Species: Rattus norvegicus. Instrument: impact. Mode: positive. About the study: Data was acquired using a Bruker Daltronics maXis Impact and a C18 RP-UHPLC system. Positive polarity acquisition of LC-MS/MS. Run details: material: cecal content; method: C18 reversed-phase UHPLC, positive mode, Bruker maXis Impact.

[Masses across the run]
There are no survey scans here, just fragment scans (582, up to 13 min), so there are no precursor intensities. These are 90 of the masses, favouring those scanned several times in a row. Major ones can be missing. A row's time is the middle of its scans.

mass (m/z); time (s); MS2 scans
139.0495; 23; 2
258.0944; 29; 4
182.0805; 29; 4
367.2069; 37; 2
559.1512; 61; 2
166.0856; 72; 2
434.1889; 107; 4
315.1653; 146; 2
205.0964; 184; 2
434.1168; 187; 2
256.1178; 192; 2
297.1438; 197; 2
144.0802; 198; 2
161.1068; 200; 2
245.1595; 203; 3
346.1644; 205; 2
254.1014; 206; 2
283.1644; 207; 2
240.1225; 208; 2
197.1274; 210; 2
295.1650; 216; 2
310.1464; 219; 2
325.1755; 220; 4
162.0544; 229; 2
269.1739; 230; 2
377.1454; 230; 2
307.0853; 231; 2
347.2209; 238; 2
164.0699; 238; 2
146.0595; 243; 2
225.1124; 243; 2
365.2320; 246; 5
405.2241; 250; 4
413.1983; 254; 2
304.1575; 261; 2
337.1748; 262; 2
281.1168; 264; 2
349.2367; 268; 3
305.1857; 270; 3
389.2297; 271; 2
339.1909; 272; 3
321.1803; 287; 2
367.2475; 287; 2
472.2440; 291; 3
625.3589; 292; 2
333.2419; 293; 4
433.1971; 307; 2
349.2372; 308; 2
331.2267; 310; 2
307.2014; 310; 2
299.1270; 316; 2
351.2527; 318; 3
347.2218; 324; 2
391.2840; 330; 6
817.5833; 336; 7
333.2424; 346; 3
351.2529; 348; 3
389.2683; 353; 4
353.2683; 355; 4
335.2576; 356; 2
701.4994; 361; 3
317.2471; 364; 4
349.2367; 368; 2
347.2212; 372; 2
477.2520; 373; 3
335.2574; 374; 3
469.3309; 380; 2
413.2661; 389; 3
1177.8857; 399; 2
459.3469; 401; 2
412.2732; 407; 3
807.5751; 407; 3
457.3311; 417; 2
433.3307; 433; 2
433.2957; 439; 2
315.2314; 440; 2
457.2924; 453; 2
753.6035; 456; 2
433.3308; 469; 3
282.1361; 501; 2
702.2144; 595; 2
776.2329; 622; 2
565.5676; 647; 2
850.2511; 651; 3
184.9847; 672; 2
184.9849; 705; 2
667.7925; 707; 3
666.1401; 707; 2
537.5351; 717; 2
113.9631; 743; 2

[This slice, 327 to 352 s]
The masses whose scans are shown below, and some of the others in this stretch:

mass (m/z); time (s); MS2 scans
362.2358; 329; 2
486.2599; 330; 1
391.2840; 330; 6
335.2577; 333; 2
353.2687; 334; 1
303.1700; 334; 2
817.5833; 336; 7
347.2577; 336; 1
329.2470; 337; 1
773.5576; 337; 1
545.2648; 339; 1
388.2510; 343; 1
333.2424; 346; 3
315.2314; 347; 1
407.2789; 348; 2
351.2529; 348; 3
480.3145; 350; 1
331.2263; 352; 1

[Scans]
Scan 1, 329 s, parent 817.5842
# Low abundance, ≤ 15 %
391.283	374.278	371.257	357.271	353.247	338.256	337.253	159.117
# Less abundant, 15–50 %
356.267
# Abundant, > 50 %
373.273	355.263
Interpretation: The ion is C48H81O10+. Estimated probability 1.00. Class: Steroids and steroid derivatives.
Assigned peaks:
- 159.117 = C12H15+
- 337.253 = C24H33O+
- 355.263 = C24H35O2+
- 373.273 = C24H37O3+
- 391.283 = C24H39O4+

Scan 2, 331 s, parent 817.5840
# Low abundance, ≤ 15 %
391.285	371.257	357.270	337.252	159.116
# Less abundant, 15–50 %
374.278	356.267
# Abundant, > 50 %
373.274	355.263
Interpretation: The ion is C48H81O10+. Estimated probability 1.00. Class: Steroids and steroid derivatives.
Assigned peaks:
- 159.116 = C12H15+
- 337.252 = C24H33O+
- 355.263 = C24H35O2+
- 373.274 = C24H37O3+
- 391.285 = C24H39O4+

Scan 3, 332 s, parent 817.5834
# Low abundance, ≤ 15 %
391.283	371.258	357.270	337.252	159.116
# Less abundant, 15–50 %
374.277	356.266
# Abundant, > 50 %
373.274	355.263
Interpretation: The ion is C48H81O10+. Estimated probability 1.00. Class: Steroids and steroid derivatives.
Assigned peaks:
- 159.116 = C12H15+
- 337.252 = C24H33O+
- 355.263 = C24H35O2+
- 373.274 = C24H37O3+

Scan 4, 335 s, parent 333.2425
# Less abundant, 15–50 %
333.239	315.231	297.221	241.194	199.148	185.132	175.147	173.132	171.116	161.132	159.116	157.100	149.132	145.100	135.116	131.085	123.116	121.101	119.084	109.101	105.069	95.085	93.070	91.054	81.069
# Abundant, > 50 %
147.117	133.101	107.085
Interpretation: The ion is C21H33O3+. Estimated probability 1.00. Class: Steroids and steroid derivatives.
Assigned peaks:
- 81.069 = C6H9+
- 91.054 = C7H7+
- 93.070 = C7H9+
- 95.085 = C7H11+
- 105.069 = C8H9+
- 107.085 = C8H11+
- 109.101 = C8H13+
- 119.084 = C9H11+
- 121.101 = C9H13+
- 123.116 = C9H15+
- 131.085 = C10H11+
- 133.101 = C10H13+
- 135.116 = C10H15+
- 145.100 = C11H13+
- 147.117 = C11H15+
- 149.132 = C11H17+
- 157.100 = C12H13+
- 159.116 = C12H15+
- 161.132 = C12H17+
- 171.116 = C13H15+
- 173.132 = C13H17+
- 175.147 = C13H19+
- 185.132 = C14H17+
- 199.148 = C15H19+
- 241.194 = C18H25+ (C3H8O3 lost)
- 297.221 = C21H29O+ (2 H2O lost)
- 315.231 = C21H31O2+ (H2O lost)
- 333.239 = precursor

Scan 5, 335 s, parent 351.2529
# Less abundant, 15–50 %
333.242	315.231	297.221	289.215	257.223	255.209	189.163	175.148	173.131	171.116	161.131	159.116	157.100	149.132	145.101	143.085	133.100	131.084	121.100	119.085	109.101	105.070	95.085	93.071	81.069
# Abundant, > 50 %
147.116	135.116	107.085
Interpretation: The ion is C21H35O4+. Estimated probability 1.00.
Assigned peaks:
- 81.069 = C6H9+
- 95.085 = C7H11+
- 105.070 = C8H9+
- 107.085 = C8H11+
- 109.101 = C8H13+
- 119.085 = C9H11+
- 121.100 = C9H13+
- 131.084 = C10H11+
- 133.100 = C10H13+
- 135.116 = C10H15+
- 143.085 = C11H11+
- 145.101 = C11H13+
- 147.116 = C11H15+
- 149.132 = C11H17+
- 157.100 = C12H13+
- 159.116 = C12H15+
- 161.131 = C12H17+
- 171.116 = C13H15+
- 173.131 = C13H17+
- 175.148 = C13H19+
- 189.163 = C14H21+
- 255.209 = C19H27+
- 289.215 = C19H29O2+ (C2H6O2 lost)
- 297.221 = C21H29O+ (3 H2O lost)
- 315.231 = C21H31O2+ (2 H2O lost)
- 333.242 = C21H33O3+ (H2O lost)
Candidates for C21H34O4 [M+H]+, with the chance of each:
- Pregnanetriolone, CC(O)C1(O)CCC2C3CCC4CC(O)CCC4(C)C3C(=O)CC21C: 6%
- Tetrahydrocorticosterone, CC12CC(O)C3C(CCC4CC(O)CCC43C)C1CCC2C(=O)CO: 6%
- Tetrahydrodeoxycortisol, CC12CCC(O)CC1CCC1C2CCC2(C)C1CCC2(O)C(=O)CO: 5%
- CC12CCC(O)CC1CCC1C2CCC2(C)C1CCC2(O)CC(=O)O: 5%
- other: 78%

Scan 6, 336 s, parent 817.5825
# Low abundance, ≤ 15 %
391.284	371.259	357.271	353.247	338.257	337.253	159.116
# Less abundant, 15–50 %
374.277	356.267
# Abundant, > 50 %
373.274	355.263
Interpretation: The ion is C48H81O10+. Estimated probability 1.00. Class: Steroids and steroid derivatives.
Assigned peaks:
- 159.116 = C12H15+
- 337.253 = C24H33O+
- 353.247 = C24H33O2+
- 355.263 = C24H35O2+
- 373.274 = C24H37O3+
- 391.284 = C24H39O4+

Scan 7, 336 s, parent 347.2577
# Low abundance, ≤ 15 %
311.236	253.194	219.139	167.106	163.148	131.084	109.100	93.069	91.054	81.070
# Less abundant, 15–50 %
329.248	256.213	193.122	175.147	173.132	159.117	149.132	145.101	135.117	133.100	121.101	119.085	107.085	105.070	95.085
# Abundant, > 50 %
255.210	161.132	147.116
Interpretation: Level 3: related to the [M+H-2H2O]+ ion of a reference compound, CC(C(O)CC(=O)O)C1CCC2C3C(O)CC4CC(O)CCC4(C)C3CCC12C, with -C2H2 (-26.0157 Da). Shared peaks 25, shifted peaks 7. Ion formula C22H35O3+. The link is tentative.
Assigned peaks:
- 81.070 = C6H9+
- 93.069 = C7H9+
- 95.085 = C7H11+
- 105.070 = C8H9+
- 107.085 = C8H11+
- 109.100 = C8H13+
- 119.085 = C9H11+
- 121.101 = C9H13+
- 131.084 = C10H11+
- 133.100 = C10H13+
- 135.117 = C10H15+
- 145.101 = C11H13+
- 147.116 = C11H15+
- 149.132 = C11H17+
- 159.117 = C12H15+
- 161.132 = C12H17+
- 163.148 = C12H19+
- 167.106 = C10H15O2+
- 173.132 = C13H17+
- 175.147 = C13H19+
- 193.122 = C12H17O2+
- 255.210 = C19H27+ (C3H8O3 lost)
- 311.236 = C22H31O+ (2 H2O lost)
- 329.248 = C22H33O2+ (H2O lost)

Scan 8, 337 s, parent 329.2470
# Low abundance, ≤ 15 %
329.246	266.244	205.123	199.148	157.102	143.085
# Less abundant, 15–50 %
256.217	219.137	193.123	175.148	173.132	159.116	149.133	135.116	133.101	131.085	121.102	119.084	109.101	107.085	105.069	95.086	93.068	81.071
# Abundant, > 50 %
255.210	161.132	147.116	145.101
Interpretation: The ion is C22H33O2+. Estimated probability 1.00. Class: Steroids and steroid derivatives.
Assigned peaks:
- 95.086 = C7H11+
- 105.069 = C8H9+
- 107.085 = C8H11+
- 109.101 = C8H13+
- 119.084 = C9H11+
- 131.085 = C10H11+
- 133.101 = C10H13+
- 135.116 = C10H15+
- 143.085 = C11H11+
- 145.101 = C11H13+
- 147.116 = C11H15+
- 159.116 = C12H15+
- 161.132 = C12H17+
- 173.132 = C13H17+
- 175.148 = C13H19+
- 193.123 = C12H17O2+
- 199.148 = C15H19+
- 205.123 = C13H17O2+
- 219.137 = C14H19O2+
- 255.210 = C19H27+ (C3H6O2 lost)
- 329.246 = precursor

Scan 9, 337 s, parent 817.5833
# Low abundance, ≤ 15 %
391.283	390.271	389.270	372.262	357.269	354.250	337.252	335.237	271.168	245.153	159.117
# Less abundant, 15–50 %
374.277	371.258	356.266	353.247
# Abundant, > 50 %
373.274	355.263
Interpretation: The ion is C48H81O10+. Estimated probability 1.00. Class: Steroids and steroid derivatives.
Assigned peaks:
- 159.117 = C12H15+
- 245.153 = C16H21O2+
- 271.168 = C18H23O2+
- 335.237 = C24H31O+
- 337.252 = C24H33O+
- 353.247 = C24H33O2+
- 355.263 = C24H35O2+
- 371.258 = C24H35O3+
- 373.274 = C24H37O3+
- 391.283 = C24H39O4+

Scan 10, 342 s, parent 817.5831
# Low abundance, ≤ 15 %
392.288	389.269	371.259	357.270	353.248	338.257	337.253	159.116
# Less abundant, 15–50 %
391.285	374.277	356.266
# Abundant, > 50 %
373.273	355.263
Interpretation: The ion is C48H81O10+. Estimated probability 1.00. Class: Steroids and steroid derivatives.
Assigned peaks:
- 159.116 = C12H15+
- 337.253 = C24H33O+
- 353.248 = C24H33O2+
- 355.263 = C24H35O2+
- 371.259 = C24H35O3+
- 373.273 = C24H37O3+
- 391.285 = C24H39O4+

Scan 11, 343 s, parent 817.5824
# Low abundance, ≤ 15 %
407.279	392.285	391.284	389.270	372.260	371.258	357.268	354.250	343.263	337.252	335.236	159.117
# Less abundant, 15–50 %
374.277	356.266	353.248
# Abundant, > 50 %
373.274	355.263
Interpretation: The ion is C48H81O10+. Estimated probability 1.00. Class: Steroids and steroid derivatives.
Assigned peaks:
- 159.117 = C12H15+
- 335.236 = C24H31O+
- 337.252 = C24H33O+
- 353.248 = C24H33O2+
- 355.263 = C24H35O2+
- 371.258 = C24H35O3+
- 373.274 = C24H37O3+
- 391.284 = C24H39O4+
- 407.279 = C24H39O5+

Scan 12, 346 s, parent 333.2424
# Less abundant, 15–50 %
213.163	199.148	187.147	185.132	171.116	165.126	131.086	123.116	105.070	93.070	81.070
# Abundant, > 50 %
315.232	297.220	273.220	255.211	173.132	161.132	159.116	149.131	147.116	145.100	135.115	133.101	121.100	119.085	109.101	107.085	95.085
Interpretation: The ion is C21H33O3+. Estimated probability 1.00.
Assigned peaks:
- 81.070 = C6H9+
- 93.070 = C7H9+
- 95.085 = C7H11+
- 105.070 = C8H9+
- 107.085 = C8H11+
- 109.101 = C8H13+
- 119.085 = C9H11+
- 121.100 = C9H13+
- 123.116 = C9H15+
- 133.101 = C10H13+
- 135.115 = C10H15+
- 145.100 = C11H13+
- 147.116 = C11H15+
- 149.131 = C11H17+
- 159.116 = C12H15+
- 161.132 = C12H17+
- 165.126 = C11H17O+
- 171.116 = C13H15+
- 173.132 = C13H17+
- 185.132 = C14H17+
- 187.147 = C14H19+
- 199.148 = C15H19+
- 213.163 = C16H21+
- 255.211 = C19H27+ (C2H6O3 lost)
- 273.220 = C19H29O+ (C2H4O2 lost)
- 297.220 = C21H29O+ (2 H2O lost)
- 315.232 = C21H31O2+ (H2O lost)

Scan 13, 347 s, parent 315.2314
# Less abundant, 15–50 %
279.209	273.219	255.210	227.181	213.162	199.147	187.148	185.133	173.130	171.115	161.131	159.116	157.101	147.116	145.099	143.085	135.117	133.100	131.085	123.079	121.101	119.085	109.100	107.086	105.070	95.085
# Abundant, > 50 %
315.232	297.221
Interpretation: The ion is C21H31O2+. Estimated probability 1.00. Class: Steroids and steroid derivatives.
Assigned peaks:
- 95.085 = C7H11+
- 105.070 = C8H9+
- 107.086 = C8H11+
- 109.100 = C8H13+
- 119.085 = C9H11+
- 121.101 = C9H13+
- 123.079 = C8H11O+
- 131.085 = C10H11+
- 133.100 = C10H13+
- 135.117 = C10H15+
- 143.085 = C11H11+
- 147.116 = C11H15+
- 157.101 = C12H13+
- 159.116 = C12H15+
- 161.131 = C12H17+
- 171.115 = C13H15+
- 185.133 = C14H17+
- 187.148 = C14H19+
- 199.147 = C15H19+
- 213.162 = C16H21+
- 255.210 = C19H27+ (C2H4O2 lost)
- 273.219 = C19H29O+ (C2H2O lost)
- 279.209 = C21H27+ (2 H2O lost)
- 297.221 = C21H29O+ (H2O lost)
- 315.232 = precursor

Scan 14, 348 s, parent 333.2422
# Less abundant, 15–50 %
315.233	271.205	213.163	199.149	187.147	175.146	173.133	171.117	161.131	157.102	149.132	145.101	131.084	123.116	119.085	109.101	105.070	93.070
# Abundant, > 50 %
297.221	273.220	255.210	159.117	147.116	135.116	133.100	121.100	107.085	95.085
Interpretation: The ion is C21H33O3+. Estimated probability 1.00.
Assigned peaks:
- 93.070 = C7H9+
- 95.085 = C7H11+
- 105.070 = C8H9+
- 107.085 = C8H11+
- 109.101 = C8H13+
- 119.085 = C9H11+
- 121.100 = C9H13+
- 123.116 = C9H15+
- 131.084 = C10H11+
- 133.100 = C10H13+
- 135.116 = C10H15+
- 145.101 = C11H13+
- 147.116 = C11H15+
- 149.132 = C11H17+
- 159.117 = C12H15+
- 161.131 = C12H17+
- 171.117 = C13H15+
- 173.133 = C13H17+
- 175.146 = C13H19+
- 187.147 = C14H19+
- 213.163 = C16H21+
- 255.210 = C19H27+ (C2H6O3 lost)
- 271.205 = C19H27O+ (C2H6O2 lost)
- 273.220 = C19H29O+ (C2H4O2 lost)
- 297.221 = C21H29O+ (2 H2O lost)

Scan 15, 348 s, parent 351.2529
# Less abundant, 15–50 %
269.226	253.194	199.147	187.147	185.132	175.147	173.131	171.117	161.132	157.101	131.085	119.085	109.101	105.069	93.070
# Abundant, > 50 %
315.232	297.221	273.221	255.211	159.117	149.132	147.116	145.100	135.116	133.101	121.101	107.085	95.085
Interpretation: Likely formula C21H34O4 ([M+H]+, ion C21H35O4+). Estimated probability 0.89.
Assigned peaks:
- 93.070 = C7H9+
- 95.085 = C7H11+
- 105.069 = C8H9+
- 107.085 = C8H11+
- 109.101 = C8H13+
- 119.085 = C9H11+
- 121.101 = C9H13+
- 131.085 = C10H11+
- 133.101 = C10H13+
- 135.116 = C10H15+
- 145.100 = C11H13+
- 147.116 = C11H15+
- 149.132 = C11H17+
- 157.101 = C12H13+
- 159.117 = C12H15+
- 161.132 = C12H17+
- 171.117 = C13H15+
- 173.131 = C13H17+
- 175.147 = C13H19+
- 185.132 = C14H17+
- 187.147 = C14H19+
- 253.194 = C19H25+
- 255.211 = C19H27+
- 269.226 = C20H29+
- 273.221 = C19H29O+ (C2H6O3 lost)
- 297.221 = C21H29O+ (3 H2O lost)
- 315.232 = C21H31O2+ (2 H2O lost)

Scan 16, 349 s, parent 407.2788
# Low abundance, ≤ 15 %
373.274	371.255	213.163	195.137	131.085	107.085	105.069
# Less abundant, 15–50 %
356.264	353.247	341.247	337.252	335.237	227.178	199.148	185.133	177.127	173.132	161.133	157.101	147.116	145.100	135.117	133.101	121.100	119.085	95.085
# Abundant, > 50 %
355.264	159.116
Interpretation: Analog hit: Muricholic acid | CC(CCC(=O)O)C1CCC2C3C(O)C(O)C4CC(O)CCC4(C)C3CCC12C | [M+H-H2O]+ | delta +15.9949 | +O. (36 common, 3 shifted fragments) Ion formula C24H39O5+. Most simply an extra oxygen (hydroxylated or oxidized form), position undetermined. The scaffold is a hypothesis.
Assigned peaks:
- 95.085 = C7H11+
- 105.069 = C8H9+
- 107.085 = C8H11+
- 119.085 = C9H11+
- 121.100 = C9H13+
- 131.085 = C10H11+
- 133.101 = C10H13+
- 135.117 = C10H15+
- 145.100 = C11H13+
- 147.116 = C11H15+
- 157.101 = C12H13+
- 159.116 = C12H15+
- 173.132 = C13H17+
- 177.127 = C12H17O+
- 195.137 = C12H19O2+
- 199.148 = C15H19+
- 213.163 = C16H21+
- 227.178 = C17H23+
- 335.237 = C24H31O+
- 353.247 = C24H33O2+ (3 H2O lost)
- 371.255 = C24H35O3+ (2 H2O lost)

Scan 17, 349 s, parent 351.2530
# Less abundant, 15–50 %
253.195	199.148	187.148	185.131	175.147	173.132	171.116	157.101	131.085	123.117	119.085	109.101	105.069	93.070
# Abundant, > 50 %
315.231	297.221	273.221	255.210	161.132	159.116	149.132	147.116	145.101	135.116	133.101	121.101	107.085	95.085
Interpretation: Likely formula C21H34O4 ([M+H]+, ion C21H35O4+). Estimated probability 0.89.
Assigned peaks:
- 93.070 = C7H9+
- 95.085 = C7H11+
- 105.069 = C8H9+
- 107.085 = C8H11+
- 109.101 = C8H13+
- 119.085 = C9H11+
- 121.101 = C9H13+
- 123.117 = C9H15+
- 131.085 = C10H11+
- 133.101 = C10H13+
- 135.116 = C10H15+
- 145.101 = C11H13+
- 147.116 = C11H15+
- 149.132 = C11H17+
- 157.101 = C12H13+
- 159.116 = C12H15+
- 161.132 = C12H17+
- 171.116 = C13H15+
- 173.132 = C13H17+
- 175.147 = C13H19+
- 185.131 = C14H17+
- 187.148 = C14H19+
- 253.195 = C19H25+
- 255.210 = C19H27+
- 273.221 = C19H29O+ (C2H6O3 lost)
- 297.221 = C21H29O+ (3 H2O lost)
- 315.231 = C21H31O2+ (2 H2O lost)

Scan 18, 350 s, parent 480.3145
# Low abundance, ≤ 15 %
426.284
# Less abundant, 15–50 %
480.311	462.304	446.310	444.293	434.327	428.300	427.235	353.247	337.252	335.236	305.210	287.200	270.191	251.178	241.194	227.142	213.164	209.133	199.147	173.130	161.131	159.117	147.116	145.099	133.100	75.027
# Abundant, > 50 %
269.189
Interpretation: Tentative composition C27H46NO4S+. Estimated probability 0.64.
Assigned peaks:
- 133.100 = C10H13+
- 147.116 = C11H15+
- 159.117 = C12H15+
- 161.131 = C12H17+
- 199.147 = C15H19+
- 213.164 = C16H21+
- 227.142 = C16H19O+
- 241.194 = C18H25+
- 251.178 = C19H23+
- 269.189 = C19H25O+
- 287.200 = C19H27O2+
- 305.210 = C19H29O3+
- 335.236 = C24H31O+
- 337.252 = C24H33O+
- 353.247 = C24H33O2+
- 434.327 = C26H44NO4+ (CH2S lost)
- 444.293 = C27H42NO2S+ (2 H2O lost)
- 462.304 = C27H44NO3S+ (H2O lost)
- 480.311 = precursor
Candidates for C27H45NO4S [M+H]+, with the chance of each:
- CSCCNC(=O)C=CC(C)C1CCC2C3C(O)C(O)C4CC(O)CCC4(C)C3CCC12C (in silico): 12%
- other: 88%

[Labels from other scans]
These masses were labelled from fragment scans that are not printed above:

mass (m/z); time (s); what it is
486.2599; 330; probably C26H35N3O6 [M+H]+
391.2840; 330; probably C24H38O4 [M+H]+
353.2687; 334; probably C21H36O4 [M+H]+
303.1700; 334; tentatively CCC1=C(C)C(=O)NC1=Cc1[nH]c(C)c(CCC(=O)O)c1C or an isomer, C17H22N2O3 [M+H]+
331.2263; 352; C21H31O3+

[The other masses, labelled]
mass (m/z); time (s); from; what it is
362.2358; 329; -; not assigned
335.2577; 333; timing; probably [M+H-H2O]+ of the molecule that gives 353.2687 (C21H36O4)
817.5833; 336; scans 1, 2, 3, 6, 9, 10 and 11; C48H81O10+
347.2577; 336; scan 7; C22H35O3+
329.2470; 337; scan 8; C22H33O2+
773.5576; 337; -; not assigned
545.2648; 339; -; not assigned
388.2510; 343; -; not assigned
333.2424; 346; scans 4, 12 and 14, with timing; probably [M+H-H2O]+ of the molecule that gives 351.2529 (C21H34O4)
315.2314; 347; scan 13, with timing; probably [M+H-2H2O]+ of the molecule that gives 351.2529 (C21H34O4)
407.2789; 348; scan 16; C24H39O5+
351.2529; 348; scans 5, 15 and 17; probably C21H34O4 [M+H]+
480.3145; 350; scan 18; tentatively C27H46NO4S+

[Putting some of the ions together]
- At 334 s, 2 masses probably come from one molecule, C21H36O4: 353.2687 [M+H]+ and 335.2577 [M+H-H2O]+.
- At 348 s, 3 masses probably come from one molecule, C21H34O4: 351.2529 [M+H]+, 333.2424 [M+H-H2O]+ and 315.2314 [M+H-2H2O]+.